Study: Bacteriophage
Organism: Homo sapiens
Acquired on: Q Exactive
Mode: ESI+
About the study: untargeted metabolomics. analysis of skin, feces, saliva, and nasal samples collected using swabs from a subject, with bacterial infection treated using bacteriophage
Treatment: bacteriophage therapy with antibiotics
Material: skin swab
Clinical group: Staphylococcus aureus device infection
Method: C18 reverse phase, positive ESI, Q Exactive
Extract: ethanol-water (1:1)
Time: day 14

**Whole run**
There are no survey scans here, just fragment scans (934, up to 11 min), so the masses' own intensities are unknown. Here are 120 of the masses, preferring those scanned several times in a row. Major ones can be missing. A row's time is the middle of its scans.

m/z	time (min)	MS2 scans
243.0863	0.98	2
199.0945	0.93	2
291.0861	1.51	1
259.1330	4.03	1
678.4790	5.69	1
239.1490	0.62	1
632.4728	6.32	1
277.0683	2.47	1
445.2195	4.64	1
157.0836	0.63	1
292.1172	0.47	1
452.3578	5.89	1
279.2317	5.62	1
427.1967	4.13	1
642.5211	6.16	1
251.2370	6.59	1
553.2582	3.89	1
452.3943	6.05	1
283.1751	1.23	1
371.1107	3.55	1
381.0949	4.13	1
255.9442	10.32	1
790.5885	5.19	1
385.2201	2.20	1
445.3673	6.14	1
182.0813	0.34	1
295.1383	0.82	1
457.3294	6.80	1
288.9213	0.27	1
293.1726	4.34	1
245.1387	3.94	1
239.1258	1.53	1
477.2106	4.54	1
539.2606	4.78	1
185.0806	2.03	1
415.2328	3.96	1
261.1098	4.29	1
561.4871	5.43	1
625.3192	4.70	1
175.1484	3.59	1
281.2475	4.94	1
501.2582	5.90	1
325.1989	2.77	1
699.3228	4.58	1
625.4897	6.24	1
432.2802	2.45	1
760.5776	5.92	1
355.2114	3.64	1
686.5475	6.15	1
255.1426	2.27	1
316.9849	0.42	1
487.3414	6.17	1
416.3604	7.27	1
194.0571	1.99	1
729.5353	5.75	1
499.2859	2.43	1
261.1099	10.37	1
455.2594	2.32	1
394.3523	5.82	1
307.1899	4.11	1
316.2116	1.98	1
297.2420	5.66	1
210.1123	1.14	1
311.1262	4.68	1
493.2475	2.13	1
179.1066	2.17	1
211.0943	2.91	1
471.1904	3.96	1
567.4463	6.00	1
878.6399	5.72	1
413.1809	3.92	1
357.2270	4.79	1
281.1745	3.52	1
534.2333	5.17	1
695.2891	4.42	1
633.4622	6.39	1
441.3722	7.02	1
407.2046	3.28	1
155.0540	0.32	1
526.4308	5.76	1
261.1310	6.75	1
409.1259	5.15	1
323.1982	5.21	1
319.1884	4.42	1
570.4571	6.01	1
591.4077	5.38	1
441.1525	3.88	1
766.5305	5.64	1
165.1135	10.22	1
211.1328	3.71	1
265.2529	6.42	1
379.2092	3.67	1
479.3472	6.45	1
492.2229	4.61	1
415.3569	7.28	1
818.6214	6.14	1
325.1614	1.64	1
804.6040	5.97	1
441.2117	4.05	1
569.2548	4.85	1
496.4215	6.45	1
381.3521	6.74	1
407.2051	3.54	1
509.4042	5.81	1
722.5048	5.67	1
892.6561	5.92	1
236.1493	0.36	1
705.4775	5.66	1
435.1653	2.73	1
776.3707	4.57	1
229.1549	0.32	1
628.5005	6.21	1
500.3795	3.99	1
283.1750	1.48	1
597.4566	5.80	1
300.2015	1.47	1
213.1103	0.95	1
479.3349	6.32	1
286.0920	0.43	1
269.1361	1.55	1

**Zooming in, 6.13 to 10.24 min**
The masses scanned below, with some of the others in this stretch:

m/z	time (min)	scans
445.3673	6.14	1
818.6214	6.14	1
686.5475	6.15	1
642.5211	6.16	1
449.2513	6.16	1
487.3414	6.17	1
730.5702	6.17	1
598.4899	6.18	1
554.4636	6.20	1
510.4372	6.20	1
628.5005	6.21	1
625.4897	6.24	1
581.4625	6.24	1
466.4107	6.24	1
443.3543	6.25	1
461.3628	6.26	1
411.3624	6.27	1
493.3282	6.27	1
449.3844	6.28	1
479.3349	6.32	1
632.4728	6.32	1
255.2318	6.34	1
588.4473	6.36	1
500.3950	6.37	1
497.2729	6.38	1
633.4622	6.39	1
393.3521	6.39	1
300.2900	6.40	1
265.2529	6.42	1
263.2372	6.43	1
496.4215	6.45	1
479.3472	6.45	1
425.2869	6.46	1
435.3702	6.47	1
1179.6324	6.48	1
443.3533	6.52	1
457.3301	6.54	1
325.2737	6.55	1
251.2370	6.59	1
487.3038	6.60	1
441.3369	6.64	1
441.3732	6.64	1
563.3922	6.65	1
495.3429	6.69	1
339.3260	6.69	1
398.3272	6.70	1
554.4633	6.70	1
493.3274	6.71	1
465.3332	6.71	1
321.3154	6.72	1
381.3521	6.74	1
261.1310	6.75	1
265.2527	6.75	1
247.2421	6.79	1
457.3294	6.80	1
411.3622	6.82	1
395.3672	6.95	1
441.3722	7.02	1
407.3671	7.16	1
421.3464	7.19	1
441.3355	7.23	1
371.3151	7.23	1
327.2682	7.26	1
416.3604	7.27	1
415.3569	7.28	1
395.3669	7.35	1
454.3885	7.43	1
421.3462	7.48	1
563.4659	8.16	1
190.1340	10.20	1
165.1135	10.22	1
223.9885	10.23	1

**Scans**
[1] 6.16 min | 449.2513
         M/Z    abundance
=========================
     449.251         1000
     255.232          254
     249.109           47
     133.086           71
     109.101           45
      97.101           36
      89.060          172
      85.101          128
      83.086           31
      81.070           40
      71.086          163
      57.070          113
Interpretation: Likely formula C23H38O7 ([M+Na]+, ion C23H38NaO7+). This ion alone may not settle the call.
Peak assignments:
m/z 449.251 C23H38NaO7+ (precursor)
m/z 255.232 C16H31O2+ (C7H7NaO5 lost)
m/z 249.109 C12H18NaO4+
m/z 133.086 C6H13O3+
m/z 109.101 C8H13+
m/z 97.101 C7H13+
m/z 89.060 C4H9O2+
m/z 85.101 C6H13+
m/z 83.086 C6H11+
m/z 81.070 C6H9+
m/z 71.086 C5H11+
m/z 57.070 C4H9+

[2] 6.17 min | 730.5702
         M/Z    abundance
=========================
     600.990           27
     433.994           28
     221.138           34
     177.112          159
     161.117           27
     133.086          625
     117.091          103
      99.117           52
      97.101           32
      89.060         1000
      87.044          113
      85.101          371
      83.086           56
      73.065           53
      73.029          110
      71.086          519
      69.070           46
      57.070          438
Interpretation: Tentatively CCCCCCCCCCCCCCCOCCOCCOCCOCCOCCOCCOCCOCCOCCOCCOCCO or a related isomer (C37H76O12, [M+NH4]+).
Peak assignments:
m/z 177.112 C8H17O4+
m/z 133.086 C6H13O3+
m/z 117.091 C6H13O2+
m/z 99.117 C7H15+
m/z 89.060 C4H9O2+
m/z 87.044 C4H7O2+
m/z 85.101 C6H13+
m/z 83.086 C6H11+
m/z 73.065 C4H9O+
m/z 73.029 C3H5O2+
m/z 71.086 C5H11+
m/z 69.070 C5H9+
m/z 57.070 C4H9+

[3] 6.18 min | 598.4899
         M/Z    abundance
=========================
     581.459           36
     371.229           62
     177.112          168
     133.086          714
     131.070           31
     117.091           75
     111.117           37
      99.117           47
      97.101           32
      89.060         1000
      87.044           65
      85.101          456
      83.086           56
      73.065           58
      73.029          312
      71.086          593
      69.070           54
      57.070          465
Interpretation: Tentatively CCCCCCCCCCCCCCCOCCOCCOCCOCCOCCOCCOCCOCCO or a related isomer (C31H64O9, [M+NH4]+).
Peak assignments:
m/z 371.229 C16H35O9+
m/z 117.091 C6H13O2+
m/z 99.117 C7H15+
m/z 87.044 C4H7O2+
m/z 85.101 C6H13+
m/z 83.086 C6H11+
m/z 73.065 C4H9O+
m/z 73.029 C3H5O2+
m/z 71.086 C5H11+
m/z 69.070 C5H9+
m/z 57.070 C4H9+

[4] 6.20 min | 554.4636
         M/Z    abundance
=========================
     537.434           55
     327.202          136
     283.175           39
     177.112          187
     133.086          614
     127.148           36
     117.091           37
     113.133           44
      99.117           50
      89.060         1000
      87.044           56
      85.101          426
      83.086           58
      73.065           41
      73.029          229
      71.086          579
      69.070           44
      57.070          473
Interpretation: Tentatively CCCCCCCCCCCCCCCOCCOCCOCCOCCOCCOCCOCCO or a related isomer (C29H60O8, [M+NH4]+). Likely class: Organooxygen compounds.
Peak assignments:
m/z 327.202 C14H31O8+
m/z 113.133 C8H17+
m/z 99.117 C7H15+
m/z 87.044 C4H7O2+
m/z 85.101 C6H13+
m/z 83.086 C6H11+
m/z 73.065 C4H9O+
m/z 73.029 C3H5O2+
m/z 71.086 C5H11+
m/z 69.070 C5H9+
m/z 57.070 C4H9+

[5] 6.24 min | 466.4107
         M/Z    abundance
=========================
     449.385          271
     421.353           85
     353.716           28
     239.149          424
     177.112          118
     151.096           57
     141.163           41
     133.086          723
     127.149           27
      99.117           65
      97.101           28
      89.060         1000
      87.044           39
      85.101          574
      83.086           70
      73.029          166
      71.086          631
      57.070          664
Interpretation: Tentatively CCCCCCCCCCCCCCCOCCOCCOCCOCCOCCO or a related isomer (C25H52O6, [M+NH4]+).
Peak assignments:
m/z 449.385 C25H53O6+ (NH3 lost)
m/z 421.353 C23H49O6+ (C2H7N lost)
m/z 239.149 C10H23O6+
m/z 151.096 C6H15O4+
m/z 141.163 C10H21+
m/z 99.117 C7H15+
m/z 85.101 C6H13+
m/z 83.086 C6H11+
m/z 73.029 C3H5O2+
m/z 71.086 C5H11+
m/z 57.070 C4H9+

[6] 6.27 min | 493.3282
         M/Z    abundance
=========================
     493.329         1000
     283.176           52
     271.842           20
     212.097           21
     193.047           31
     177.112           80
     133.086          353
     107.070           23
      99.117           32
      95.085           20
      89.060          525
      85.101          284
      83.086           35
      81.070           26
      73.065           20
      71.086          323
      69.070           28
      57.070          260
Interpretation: Ion formula probably C30H46NaO4+. This ion alone may not settle the call.
Peak assignments:
m/z 493.329 C30H46NaO4+ (precursor)
m/z 193.047 C8H10NaO4+
m/z 107.070 C4H11O3+
m/z 99.117 C7H15+
m/z 85.101 C6H13+
m/z 83.086 C6H11+
m/z 81.070 C6H9+
m/z 71.086 C5H11+
m/z 69.070 C5H9+
m/z 57.070 C4H9+

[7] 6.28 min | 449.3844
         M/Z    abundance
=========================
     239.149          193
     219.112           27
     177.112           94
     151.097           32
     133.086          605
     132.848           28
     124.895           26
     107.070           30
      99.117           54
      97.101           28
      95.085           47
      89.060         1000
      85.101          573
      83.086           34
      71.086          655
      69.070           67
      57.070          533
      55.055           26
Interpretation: Elutes with scan 5, and together they fit one molecule, C25H52O6, as [M+NH4]+ there and [M+H]+ here. Tentatively CCCCCCCCCCCCCCCOCCOCCOCCOCCOCCO or a related isomer (C25H52O6, [M+H]+).
Peak assignments:
m/z 239.149 C10H23O6+
m/z 99.117 C7H15+
m/z 95.085 C7H11+
m/z 85.101 C6H13+
m/z 71.086 C5H11+
m/z 69.070 C5H9+
m/z 57.070 C4H9+

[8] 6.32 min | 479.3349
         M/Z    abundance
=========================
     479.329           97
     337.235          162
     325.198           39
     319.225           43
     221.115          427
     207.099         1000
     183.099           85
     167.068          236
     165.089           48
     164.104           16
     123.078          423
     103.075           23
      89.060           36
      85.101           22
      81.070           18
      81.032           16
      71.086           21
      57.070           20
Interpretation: Likely formula C26H48O6 ([M+Na]+, ion C26H48NaO6+). This scan alone may not settle the call.
Peak assignments:
m/z 337.235 C18H34NaO4+ (C8H14O2 lost)
m/z 319.225 C18H32NaO3+ (C8H16O3 lost)
m/z 221.115 C11H18NaO3+
m/z 207.099 C10H16NaO3+
m/z 183.099 C8H16NaO3+
m/z 167.068 C7H12NaO3+
m/z 165.089 C8H14NaO2+
m/z 123.078 C6H12NaO+

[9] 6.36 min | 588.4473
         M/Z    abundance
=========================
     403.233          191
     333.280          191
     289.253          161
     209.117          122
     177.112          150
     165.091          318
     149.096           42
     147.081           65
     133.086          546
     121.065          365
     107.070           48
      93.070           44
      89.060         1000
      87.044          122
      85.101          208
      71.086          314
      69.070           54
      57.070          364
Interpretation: Tentatively CCCCCCCCCCCCc1ccc(OCCOCCOCCOCCOCCOCCOCCO)cc1 or a related isomer (C32H58O8, [M+NH4]+).
Candidates for C32H58O8 [M+NH4]+, with the chance of each:
CCCCCCCCCCCCc1ccc(OCCOCCOCCOCCOCCOCCOCCO)cc1 0.09
CCCCCCCCCCC(C)c1ccc(OCCOCCOCCOCCOCCOCCOCCO)cc1 (in silico) 0.03
none of these 0.88
Peak assignments:
m/z 403.233 C20H35O8+ (C12H27N lost)
m/z 289.253 C20H33O+
m/z 209.117 C12H17O3+
m/z 165.091 C10H13O2+
m/z 149.096 C10H13O+
m/z 147.081 C10H11O+
m/z 121.065 C8H9O+
m/z 107.070 C4H11O3+
m/z 93.070 C7H9+
m/z 87.044 C4H7O2+
m/z 85.101 C6H13+
m/z 71.086 C5H11+
m/z 69.070 C5H9+
m/z 57.070 C4H9+

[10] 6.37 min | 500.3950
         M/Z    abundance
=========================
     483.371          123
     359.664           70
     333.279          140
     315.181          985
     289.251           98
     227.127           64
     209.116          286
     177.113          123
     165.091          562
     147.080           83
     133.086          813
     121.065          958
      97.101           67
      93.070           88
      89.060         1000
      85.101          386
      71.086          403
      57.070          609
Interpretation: Tentatively CCCCCCCCCCCCc1ccc(OCCOCCOCCOCCOCCO)cc1 or a related isomer (C28H50O6, [M+NH4]+).
Candidates for C28H50O6 [M+NH4]+, with the chance of each:
CCCCCCCCCCCCc1ccc(OCCOCCOCCOCCOCCO)cc1 0.17
CCCCCCCCCC(C)(C)c1ccc(OCCOCCOCCOCCOCCO)cc1 (in silico) 0.05
none of these 0.78
Peak assignments:
m/z 315.181 C16H27O6+ (C12H27N lost)
m/z 165.091 C10H13O2+
m/z 147.080 C10H11O+
m/z 121.065 C8H9O+
m/z 97.101 C7H13+
m/z 93.070 C7H9+
m/z 85.101 C6H13+
m/z 71.086 C5H11+
m/z 57.070 C4H9+

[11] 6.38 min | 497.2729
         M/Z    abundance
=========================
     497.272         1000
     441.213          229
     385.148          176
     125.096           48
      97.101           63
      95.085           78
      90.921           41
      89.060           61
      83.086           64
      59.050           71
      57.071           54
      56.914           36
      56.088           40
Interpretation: Ion formula probably C24H42NaO9+. This ion alone may not settle the call.
Peak assignments:
m/z 497.272 C24H42NaO9+ (precursor)
m/z 385.148 C16H26NaO9+ (C8H16 lost)
m/z 125.096 C8H13O+
m/z 97.101 C7H13+
m/z 95.085 C7H11+
m/z 89.060 C4H9O2+
m/z 83.086 C6H11+
m/z 59.050 C3H7O+
m/z 57.071 C4H9+

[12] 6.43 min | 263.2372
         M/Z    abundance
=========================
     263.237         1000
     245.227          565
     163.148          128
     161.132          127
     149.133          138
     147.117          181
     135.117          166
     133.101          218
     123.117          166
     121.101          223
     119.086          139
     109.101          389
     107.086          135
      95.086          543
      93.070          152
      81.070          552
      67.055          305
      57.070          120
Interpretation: Composition C18H31O+; not identified further.
Peak assignments:
m/z 263.237 C18H31O+ (precursor)
m/z 245.227 C18H29+ (H2O lost)
m/z 163.148 C12H19+ (C6H12O lost)
m/z 161.132 C12H17+ (C6H14O lost)
m/z 149.133 C11H17+ (C7H14O lost)
m/z 147.117 C11H15+ (C7H16O lost)
m/z 135.117 C10H15+ (C8H16O lost)
m/z 133.101 C10H13+ (C8H18O lost)
m/z 123.117 C9H15+ (C9H16O lost)
m/z 121.101 C9H13+ (C9H18O lost)
m/z 119.086 C9H11+ (C9H20O lost)
m/z 109.101 C8H13+ (C10H18O lost)
m/z 107.086 C8H11+ (C10H20O lost)
m/z 95.086 C7H11+ (C11H20O lost)
m/z 93.070 C7H9+ (C11H22O lost)
m/z 81.070 C6H9+ (C12H22O lost)
m/z 67.055 C5H7+ (C13H24O lost)
m/z 57.070 C4H9+

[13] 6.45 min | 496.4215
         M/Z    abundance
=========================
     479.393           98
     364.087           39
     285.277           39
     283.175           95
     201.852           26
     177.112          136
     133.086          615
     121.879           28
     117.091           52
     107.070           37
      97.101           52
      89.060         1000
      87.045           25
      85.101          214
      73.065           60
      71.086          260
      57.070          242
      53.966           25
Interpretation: Tentatively 3,6,9,12,15,18-Hexaoxadotriacontan-1-ol, CCCCCCCCCCCCCCOCCOCCOCCOCCOCCOCCO or a related isomer (C26H54O7, [M+NH4]+). Likely class: Organooxygen compounds.
Peak assignments:
m/z 283.175 C12H27O7+
m/z 117.091 C6H13O2+
m/z 97.101 C7H13+
m/z 85.101 C6H13+
m/z 73.065 C4H9O+
m/z 71.086 C5H11+
m/z 57.070 C4H9+

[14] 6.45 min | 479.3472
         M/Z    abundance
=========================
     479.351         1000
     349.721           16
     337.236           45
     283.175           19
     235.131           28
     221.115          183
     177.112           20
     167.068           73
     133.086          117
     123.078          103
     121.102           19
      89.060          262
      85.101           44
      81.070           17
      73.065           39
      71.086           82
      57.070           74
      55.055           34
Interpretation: Small ions: 133.086 C6H13O3+, 89.060 C4H9O2+, 85.101 C6H13+, 81.070 C6H9+, 73.065 C4H9O+, 71.086 C5H11+, 57.070 C4H9+.

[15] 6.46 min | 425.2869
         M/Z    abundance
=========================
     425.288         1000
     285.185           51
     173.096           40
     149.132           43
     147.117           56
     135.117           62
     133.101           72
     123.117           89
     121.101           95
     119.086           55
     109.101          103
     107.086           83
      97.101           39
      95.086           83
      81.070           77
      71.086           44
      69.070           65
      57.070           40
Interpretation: Ion formula probably C22H42NaO6+. This ion alone may not settle the call.
Peak assignments:
m/z 425.288 C22H42NaO6+ (precursor)
m/z 173.096 C12H13O+
m/z 149.132 C11H17+
m/z 147.117 C11H15+
m/z 135.117 C10H15+
m/z 133.101 C10H13+
m/z 123.117 C9H15+
m/z 121.101 C9H13+
m/z 119.086 C9H11+
m/z 109.101 C8H13+
m/z 107.086 C8H11+
m/z 97.101 C7H13+
m/z 95.086 C7H11+
m/z 81.070 C6H9+
m/z 71.086 C5H11+
m/z 69.070 C5H9+
m/z 57.070 C4H9+

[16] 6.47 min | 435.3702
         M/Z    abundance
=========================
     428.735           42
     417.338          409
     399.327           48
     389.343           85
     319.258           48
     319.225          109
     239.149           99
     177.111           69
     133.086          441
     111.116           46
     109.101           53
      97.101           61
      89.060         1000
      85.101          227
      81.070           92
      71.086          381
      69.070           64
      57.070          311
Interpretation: Small ions: 133.086 C6H13O3+, 109.101 C8H13+, 97.101 C7H13+, 89.060 C4H9O2+, 85.101 C6H13+, 81.070 C6H9+, 71.086 C5H11+, 69.070 C5H9+, 57.070 C4H9+.

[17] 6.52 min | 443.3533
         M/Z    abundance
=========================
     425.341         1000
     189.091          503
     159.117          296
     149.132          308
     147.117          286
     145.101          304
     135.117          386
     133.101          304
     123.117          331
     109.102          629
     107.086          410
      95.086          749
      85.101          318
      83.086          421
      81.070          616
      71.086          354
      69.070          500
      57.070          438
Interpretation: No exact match. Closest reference: 7alpha-Hydroxycholesterol, CC(C)CCCC(C)C1CCC2C3C(O)C=C4CC(O)CCC4(C)C3CCC12C ([M+H-H2O]+ 385.3465), shifted by +58.0055 (+C2H2O2). Ion formula C29H47O3+. The scaffold is a hypothesis.
Peak assignments:
m/z 425.341 C29H45O2+ (H2O lost)
m/z 189.091 C12H13O2+
m/z 159.117 C12H15+
m/z 149.132 C11H17+
m/z 147.117 C11H15+
m/z 145.101 C11H13+
m/z 135.117 C10H15+
m/z 133.101 C10H13+
m/z 123.117 C9H15+
m/z 109.102 C8H13+
m/z 107.086 C8H11+
m/z 95.086 C7H11+
m/z 83.086 C6H11+
m/z 81.070 C6H9+
m/z 71.086 C5H11+
m/z 69.070 C5H9+
m/z 57.070 C4H9+

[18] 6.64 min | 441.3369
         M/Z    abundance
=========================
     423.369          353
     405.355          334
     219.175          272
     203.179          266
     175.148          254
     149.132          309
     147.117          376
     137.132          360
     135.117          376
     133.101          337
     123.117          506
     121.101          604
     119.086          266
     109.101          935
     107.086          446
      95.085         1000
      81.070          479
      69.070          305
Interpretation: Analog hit: Beta-Boswellic acid | CC1CCC2(C)CCC3(C)C(=CCC4C5(C)CCC(O)C(C)(C(=O)O)C5CCC43C)C2C1C | [M+H-H2O]+ | delta +1.9793 | +O -CH2. That gives C29H45O3+. The formula is firmer than the structure.
Peak assignments:
m/z 219.175 C15H23O+
m/z 203.179 C15H23+
m/z 175.148 C13H19+
m/z 149.132 C11H17+
m/z 147.117 C11H15+
m/z 137.132 C10H17+
m/z 135.117 C10H15+
m/z 133.101 C10H13+
m/z 123.117 C9H15+
m/z 121.101 C9H13+
m/z 119.086 C9H11+
m/z 109.101 C8H13+
m/z 107.086 C8H11+
m/z 95.085 C7H11+
m/z 81.070 C6H9+
m/z 69.070 C5H9+

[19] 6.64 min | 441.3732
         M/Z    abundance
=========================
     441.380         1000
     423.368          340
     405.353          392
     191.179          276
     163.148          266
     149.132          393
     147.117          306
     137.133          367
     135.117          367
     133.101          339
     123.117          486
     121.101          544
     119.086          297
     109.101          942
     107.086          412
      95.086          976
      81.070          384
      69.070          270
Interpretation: [M+H]+, C30H48O2, CC(C)(O)C1CCC2(C)C1CCC1(C)C2CCC2C3(C)C(=O)C=CC(C)(C)C3CCC21C, 22-Hydoxy-2-hopen-1-one [level 2].
Peak assignments:
m/z 405.353 C30H45+ (2 H2O lost)
m/z 191.179 C14H23+
m/z 163.148 C12H19+
m/z 149.132 C11H17+
m/z 147.117 C11H15+
m/z 137.133 C10H17+
m/z 135.117 C10H15+
m/z 133.101 C10H13+
m/z 123.117 C9H15+
m/z 121.101 C9H13+
m/z 119.086 C9H11+
m/z 109.101 C8H13+
m/z 107.086 C8H11+
m/z 95.086 C7H11+
m/z 81.070 C6H9+
m/z 69.070 C5H9+

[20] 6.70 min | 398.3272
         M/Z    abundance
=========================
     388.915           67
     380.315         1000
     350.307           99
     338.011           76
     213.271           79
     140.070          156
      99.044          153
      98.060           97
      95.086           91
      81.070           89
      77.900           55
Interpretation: Composition C23H44NO4+; not identified further.
Peak assignments:
m/z 380.315 C23H42NO3+ (H2O lost)
m/z 140.070 C7H10NO2+
m/z 99.044 C5H7O2+
m/z 98.060 C5H8NO+
m/z 95.086 C7H11+
m/z 81.070 C6H9+

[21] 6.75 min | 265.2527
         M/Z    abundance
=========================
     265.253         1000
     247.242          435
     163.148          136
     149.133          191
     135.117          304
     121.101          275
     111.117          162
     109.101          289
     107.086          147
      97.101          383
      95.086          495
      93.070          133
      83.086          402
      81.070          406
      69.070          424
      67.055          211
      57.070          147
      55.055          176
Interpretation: [M+H-H2O]+ of FA 18:1, C18H34O2; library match, given at the level the spectrum supports.
Peak assignments:
m/z 265.253 C18H33O+ (precursor)
m/z 247.242 C18H31+ (H2O lost)
m/z 163.148 C12H19+ (C6H14O lost)
m/z 149.133 C11H17+ (C7H16O lost)
m/z 135.117 C10H15+ (C8H18O lost)
m/z 121.101 C9H13+ (C9H20O lost)
m/z 111.117 C8H15+ (C10H18O lost)
m/z 109.101 C8H13+ (C10H20O lost)
m/z 107.086 C8H11+ (C10H22O lost)
m/z 97.101 C7H13+ (C11H20O lost)
m/z 95.086 C7H11+ (C11H22O lost)
m/z 93.070 C7H9+ (C11H24O lost)
m/z 83.086 C6H11+ (C12H22O lost)
m/z 81.070 C6H9+ (C12H24O lost)
m/z 69.070 C5H9+ (C13H24O lost)
m/z 67.055 C5H7+ (C13H26O lost)
m/z 57.070 C4H9+
m/z 55.055 C4H7+

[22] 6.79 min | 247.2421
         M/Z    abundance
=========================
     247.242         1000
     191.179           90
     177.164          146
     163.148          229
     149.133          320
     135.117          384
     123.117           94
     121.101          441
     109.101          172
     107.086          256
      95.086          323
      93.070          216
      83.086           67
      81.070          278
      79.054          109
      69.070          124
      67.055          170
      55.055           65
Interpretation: Appears at about the same time as scan 21, and together they fit one molecule, C18H34O2, as [M+H-H2O]+ there and [M+H-2H2O]+ here. So this ion is probably C18H31+.
Peak assignments:
m/z 247.242 C18H31+ (precursor)
m/z 191.179 C14H23+ (C4H8 lost)
m/z 177.164 C13H21+ (C5H10 lost)
m/z 163.148 C12H19+ (C6H12 lost)
m/z 149.133 C11H17+ (C7H14 lost)
m/z 135.117 C10H15+ (C8H16 lost)
m/z 123.117 C9H15+ (C9H16 lost)
m/z 121.101 C9H13+ (C9H18 lost)
m/z 109.101 C8H13+ (C10H18 lost)
m/z 107.086 C8H11+ (C10H20 lost)
m/z 95.086 C7H11+ (C11H20 lost)
m/z 93.070 C7H9+ (C11H22 lost)
m/z 83.086 C6H11+ (C12H20 lost)
m/z 81.070 C6H9+ (C12H22 lost)
m/z 79.054 C6H7+ (C12H24 lost)
m/z 69.070 C5H9+ (C13H22 lost)
m/z 67.055 C5H7+ (C13H24 lost)
m/z 55.055 C4H7+ (C14H24 lost)

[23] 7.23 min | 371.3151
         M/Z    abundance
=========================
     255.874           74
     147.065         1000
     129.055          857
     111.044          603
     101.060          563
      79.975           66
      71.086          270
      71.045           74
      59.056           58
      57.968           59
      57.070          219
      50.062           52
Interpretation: Formula C22H42O4, ion [M+H]+. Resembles Di(2-ethylhexyl) adipate (CCCCC(CC)COC(=O)CCCCC(=O)OCC(CC)CCCC) but not peak for peak; possibly an isomer.
Peak assignments:
m/z 147.065 C6H11O4+
m/z 129.055 C6H9O3+
m/z 111.044 C6H7O2+
m/z 101.060 C5H9O2+
m/z 71.086 C5H11+
m/z 57.070 C4H9+

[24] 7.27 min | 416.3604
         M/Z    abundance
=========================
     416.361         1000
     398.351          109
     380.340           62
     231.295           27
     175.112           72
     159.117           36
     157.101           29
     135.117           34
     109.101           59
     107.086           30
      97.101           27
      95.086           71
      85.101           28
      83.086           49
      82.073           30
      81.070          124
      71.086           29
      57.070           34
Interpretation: Likely formula C28H46O2 ([M+H]+, ion C28H47O2+). The selected precursor is its M+1 isotope peak.

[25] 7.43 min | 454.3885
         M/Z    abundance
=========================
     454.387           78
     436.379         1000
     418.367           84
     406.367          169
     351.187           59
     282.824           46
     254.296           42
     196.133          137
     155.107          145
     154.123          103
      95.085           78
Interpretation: Composition C27H52NO4+; not identified further.
Peak assignments:
m/z 454.387 C27H52NO4+ (precursor)
m/z 436.379 C27H50NO3+ (H2O lost)
m/z 418.367 C27H48NO2+ (2 H2O lost)
m/z 406.367 C26H48NO2+ (CH4O2 lost)
m/z 196.133 C11H18NO2+
m/z 155.107 C9H15O2+
m/z 154.123 C9H16NO+
m/z 95.085 C7H11+

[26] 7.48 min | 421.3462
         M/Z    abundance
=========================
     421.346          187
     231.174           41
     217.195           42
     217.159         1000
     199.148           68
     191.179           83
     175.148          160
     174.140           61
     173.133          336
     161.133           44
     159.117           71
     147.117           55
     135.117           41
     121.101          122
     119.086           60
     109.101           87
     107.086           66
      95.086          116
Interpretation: Composition C30H45O+; not identified further.
Peak assignments:
m/z 421.346 C30H45O+ (precursor)
m/z 231.174 C16H23O+ (C14H22 lost)
m/z 217.195 C16H25+
m/z 217.159 C15H21O+
m/z 199.148 C15H19+
m/z 191.179 C14H23+
m/z 175.148 C13H19+
m/z 173.133 C13H17+
m/z 161.133 C12H17+
m/z 159.117 C12H15+
m/z 147.117 C11H15+
m/z 135.117 C10H15+
m/z 121.101 C9H13+
m/z 119.086 C9H11+
m/z 109.101 C8H13+
m/z 107.086 C8H11+
m/z 95.086 C7H11+

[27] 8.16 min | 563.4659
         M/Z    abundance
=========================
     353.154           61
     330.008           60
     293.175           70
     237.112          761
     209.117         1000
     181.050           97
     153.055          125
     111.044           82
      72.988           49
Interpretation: Likely formula C35H62O5 ([M+H]+, ion C35H63O5+).
Peak assignments:
m/z 293.175 C17H25O4+
m/z 237.112 C13H17O4+
m/z 209.117 C12H17O3+
m/z 181.050 C9H9O4+
m/z 153.055 C8H9O3+
m/z 111.044 C6H7O2+

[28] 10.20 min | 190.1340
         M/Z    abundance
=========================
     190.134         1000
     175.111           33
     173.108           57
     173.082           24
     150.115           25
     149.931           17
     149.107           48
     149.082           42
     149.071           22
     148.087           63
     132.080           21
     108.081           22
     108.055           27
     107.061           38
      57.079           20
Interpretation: Ion formula probably C11H16N3+.
Peak assignments:
m/z 190.134 C11H16N3+ (precursor)
m/z 175.111 C10H13N3+•
m/z 173.108 C11H13N2+ (NH3 lost)
m/z 150.115 C9H14N2+•
m/z 149.107 C9H13N2+ (C2H3N lost)
m/z 148.087 C8H10N3+ (C3H6 lost)
m/z 132.080 C9H10N+ (C2H6N2 lost)
m/z 108.081 C7H10N+ (C4H6N2 lost)
m/z 108.055 C5H6N3+ (C6H10 lost)
m/z 107.061 C6H7N2+ (C5H9N lost)

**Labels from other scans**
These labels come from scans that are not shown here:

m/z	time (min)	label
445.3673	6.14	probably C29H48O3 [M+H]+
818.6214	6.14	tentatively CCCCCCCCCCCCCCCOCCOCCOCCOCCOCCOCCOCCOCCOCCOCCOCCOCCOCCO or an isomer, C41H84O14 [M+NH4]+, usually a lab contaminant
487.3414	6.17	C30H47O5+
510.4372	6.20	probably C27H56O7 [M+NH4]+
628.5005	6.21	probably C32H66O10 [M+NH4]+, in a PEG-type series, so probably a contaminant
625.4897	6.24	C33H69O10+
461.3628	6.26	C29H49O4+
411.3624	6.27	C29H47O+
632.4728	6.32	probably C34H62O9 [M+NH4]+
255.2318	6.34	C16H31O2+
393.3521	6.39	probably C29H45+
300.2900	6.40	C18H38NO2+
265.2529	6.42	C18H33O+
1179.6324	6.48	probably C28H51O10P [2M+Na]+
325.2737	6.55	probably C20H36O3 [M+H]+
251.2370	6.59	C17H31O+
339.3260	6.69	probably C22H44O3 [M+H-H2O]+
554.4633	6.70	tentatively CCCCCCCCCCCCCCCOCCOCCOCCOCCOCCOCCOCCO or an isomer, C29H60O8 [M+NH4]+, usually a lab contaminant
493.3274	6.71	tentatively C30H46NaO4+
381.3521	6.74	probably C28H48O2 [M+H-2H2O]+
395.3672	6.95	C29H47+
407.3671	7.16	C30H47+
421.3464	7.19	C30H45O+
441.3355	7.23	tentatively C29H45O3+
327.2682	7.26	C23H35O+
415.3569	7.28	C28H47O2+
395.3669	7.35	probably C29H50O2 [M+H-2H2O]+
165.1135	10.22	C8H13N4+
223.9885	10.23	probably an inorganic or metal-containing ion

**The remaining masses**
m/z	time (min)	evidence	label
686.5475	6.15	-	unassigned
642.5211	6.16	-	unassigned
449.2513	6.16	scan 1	probably C23H38O7 [M+Na]+
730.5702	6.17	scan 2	tentatively CCCCCCCCCCCCCCCOCCOCCOCCOCCOCCOCCOCCOCCOCCOCCOCCO or an isomer, C37H76O12 [M+NH4]+, usually a lab contaminant
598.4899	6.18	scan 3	tentatively CCCCCCCCCCCCCCCOCCOCCOCCOCCOCCOCCOCCOCCO or an isomer, C31H64O9 [M+NH4]+, usually a lab contaminant
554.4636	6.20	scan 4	tentatively CCCCCCCCCCCCCCCOCCOCCOCCOCCOCCOCCOCCO or an isomer, C29H60O8 [M+NH4]+, usually a lab contaminant
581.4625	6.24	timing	probably [M+H]+ of the molecule that gives 598.4899 (tentatively CCCCCCCCCCCCCCCOCCOCCOCCOCCOCCOCCOCCOCCO or an isomer), usually a lab contaminant
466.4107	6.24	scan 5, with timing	probably [M+NH4]+ of the molecule that gives 449.3844 (tentatively CCCCCCCCCCCCCCCOCCOCCOCCOCCOCCO or an isomer), usually a lab contaminant
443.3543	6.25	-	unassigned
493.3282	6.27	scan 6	tentatively C30H46NaO4+
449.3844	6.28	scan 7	tentatively CCCCCCCCCCCCCCCOCCOCCOCCOCCOCCO or an isomer, C25H52O6 [M+H]+, usually a lab contaminant
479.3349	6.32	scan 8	probably C26H48O6 [M+Na]+
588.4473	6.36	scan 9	tentatively CCCCCCCCCCCCc1ccc(OCCOCCOCCOCCOCCOCCOCCO)cc1 or an isomer, C32H58O8 [M+NH4]+, usually a lab contaminant
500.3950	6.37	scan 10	tentatively CCCCCCCCCCCCc1ccc(OCCOCCOCCOCCOCCO)cc1 or an isomer, C28H50O6 [M+NH4]+, usually a lab contaminant
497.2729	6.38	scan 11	tentatively C24H42NaO9+
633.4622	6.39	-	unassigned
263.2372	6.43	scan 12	C18H31O+
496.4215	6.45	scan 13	tentatively 3,6,9,12,15,18-Hexaoxadotriacontan-1-ol or an isomer, C26H54O7 [M+NH4]+, usually a lab contaminant
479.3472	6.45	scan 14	unassigned
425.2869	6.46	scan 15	tentatively C22H42NaO6+
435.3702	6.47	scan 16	unassigned
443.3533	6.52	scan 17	C29H47O3+
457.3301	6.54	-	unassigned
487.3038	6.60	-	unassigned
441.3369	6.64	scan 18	C29H45O3+
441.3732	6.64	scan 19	putatively 22-Hydoxy-2-hopen-1-one, C30H48O2 [M+H]+
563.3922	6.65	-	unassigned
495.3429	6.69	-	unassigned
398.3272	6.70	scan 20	C23H44NO4+
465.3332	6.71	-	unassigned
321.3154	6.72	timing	probably [M+H-2H2O]+ of the molecule that gives 339.3260 (C22H44O3)
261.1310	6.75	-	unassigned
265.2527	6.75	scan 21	putatively FA 18:1, C18H34O2 [M+H-H2O]+
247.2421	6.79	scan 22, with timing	probably [M+H-2H2O]+ of the molecule that gives 265.2527 (putatively FA 18:1)
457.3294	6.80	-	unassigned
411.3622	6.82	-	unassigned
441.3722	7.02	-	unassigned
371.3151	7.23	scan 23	tentatively Di(2-ethylhexyl) adipate or an isomer, C22H42O4 [M+H]+, usually a lab contaminant
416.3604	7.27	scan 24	perhaps an isotope peak of C28H47O2+
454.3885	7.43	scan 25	C27H52NO4+
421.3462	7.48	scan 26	C30H45O+
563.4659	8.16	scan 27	probably C35H62O5 [M+H]+
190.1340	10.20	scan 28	tentatively C11H16N3+

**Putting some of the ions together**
- At 6.18 min, 2 masses probably come from one molecule, tentatively CCCCCCCCCCCCCCCOCCOCCOCCOCCOCCOCCOCCOCCO or an isomer (C31H64O9), usually a lab contaminant: 598.4899 [M+NH4]+ and 581.4625 [M+H]+.
- At 6.28 min, 2 masses probably come from one molecule, tentatively CCCCCCCCCCCCCCCOCCOCCOCCOCCOCCO or an isomer (C25H52O6), usually a lab contaminant: 449.3844 [M+H]+ and 466.4107 [M+NH4]+.
- At 6.69 min, 2 masses probably come from one molecule, C22H44O3: 339.3260 [M+H-H2O]+ and 321.3154 [M+H-2H2O]+.
- At 6.75 min, 2 masses probably come from one molecule, putatively FA 18:1 (C18H34O2): 265.2527 [M+H-H2O]+ and 247.2421 [M+H-2H2O]+.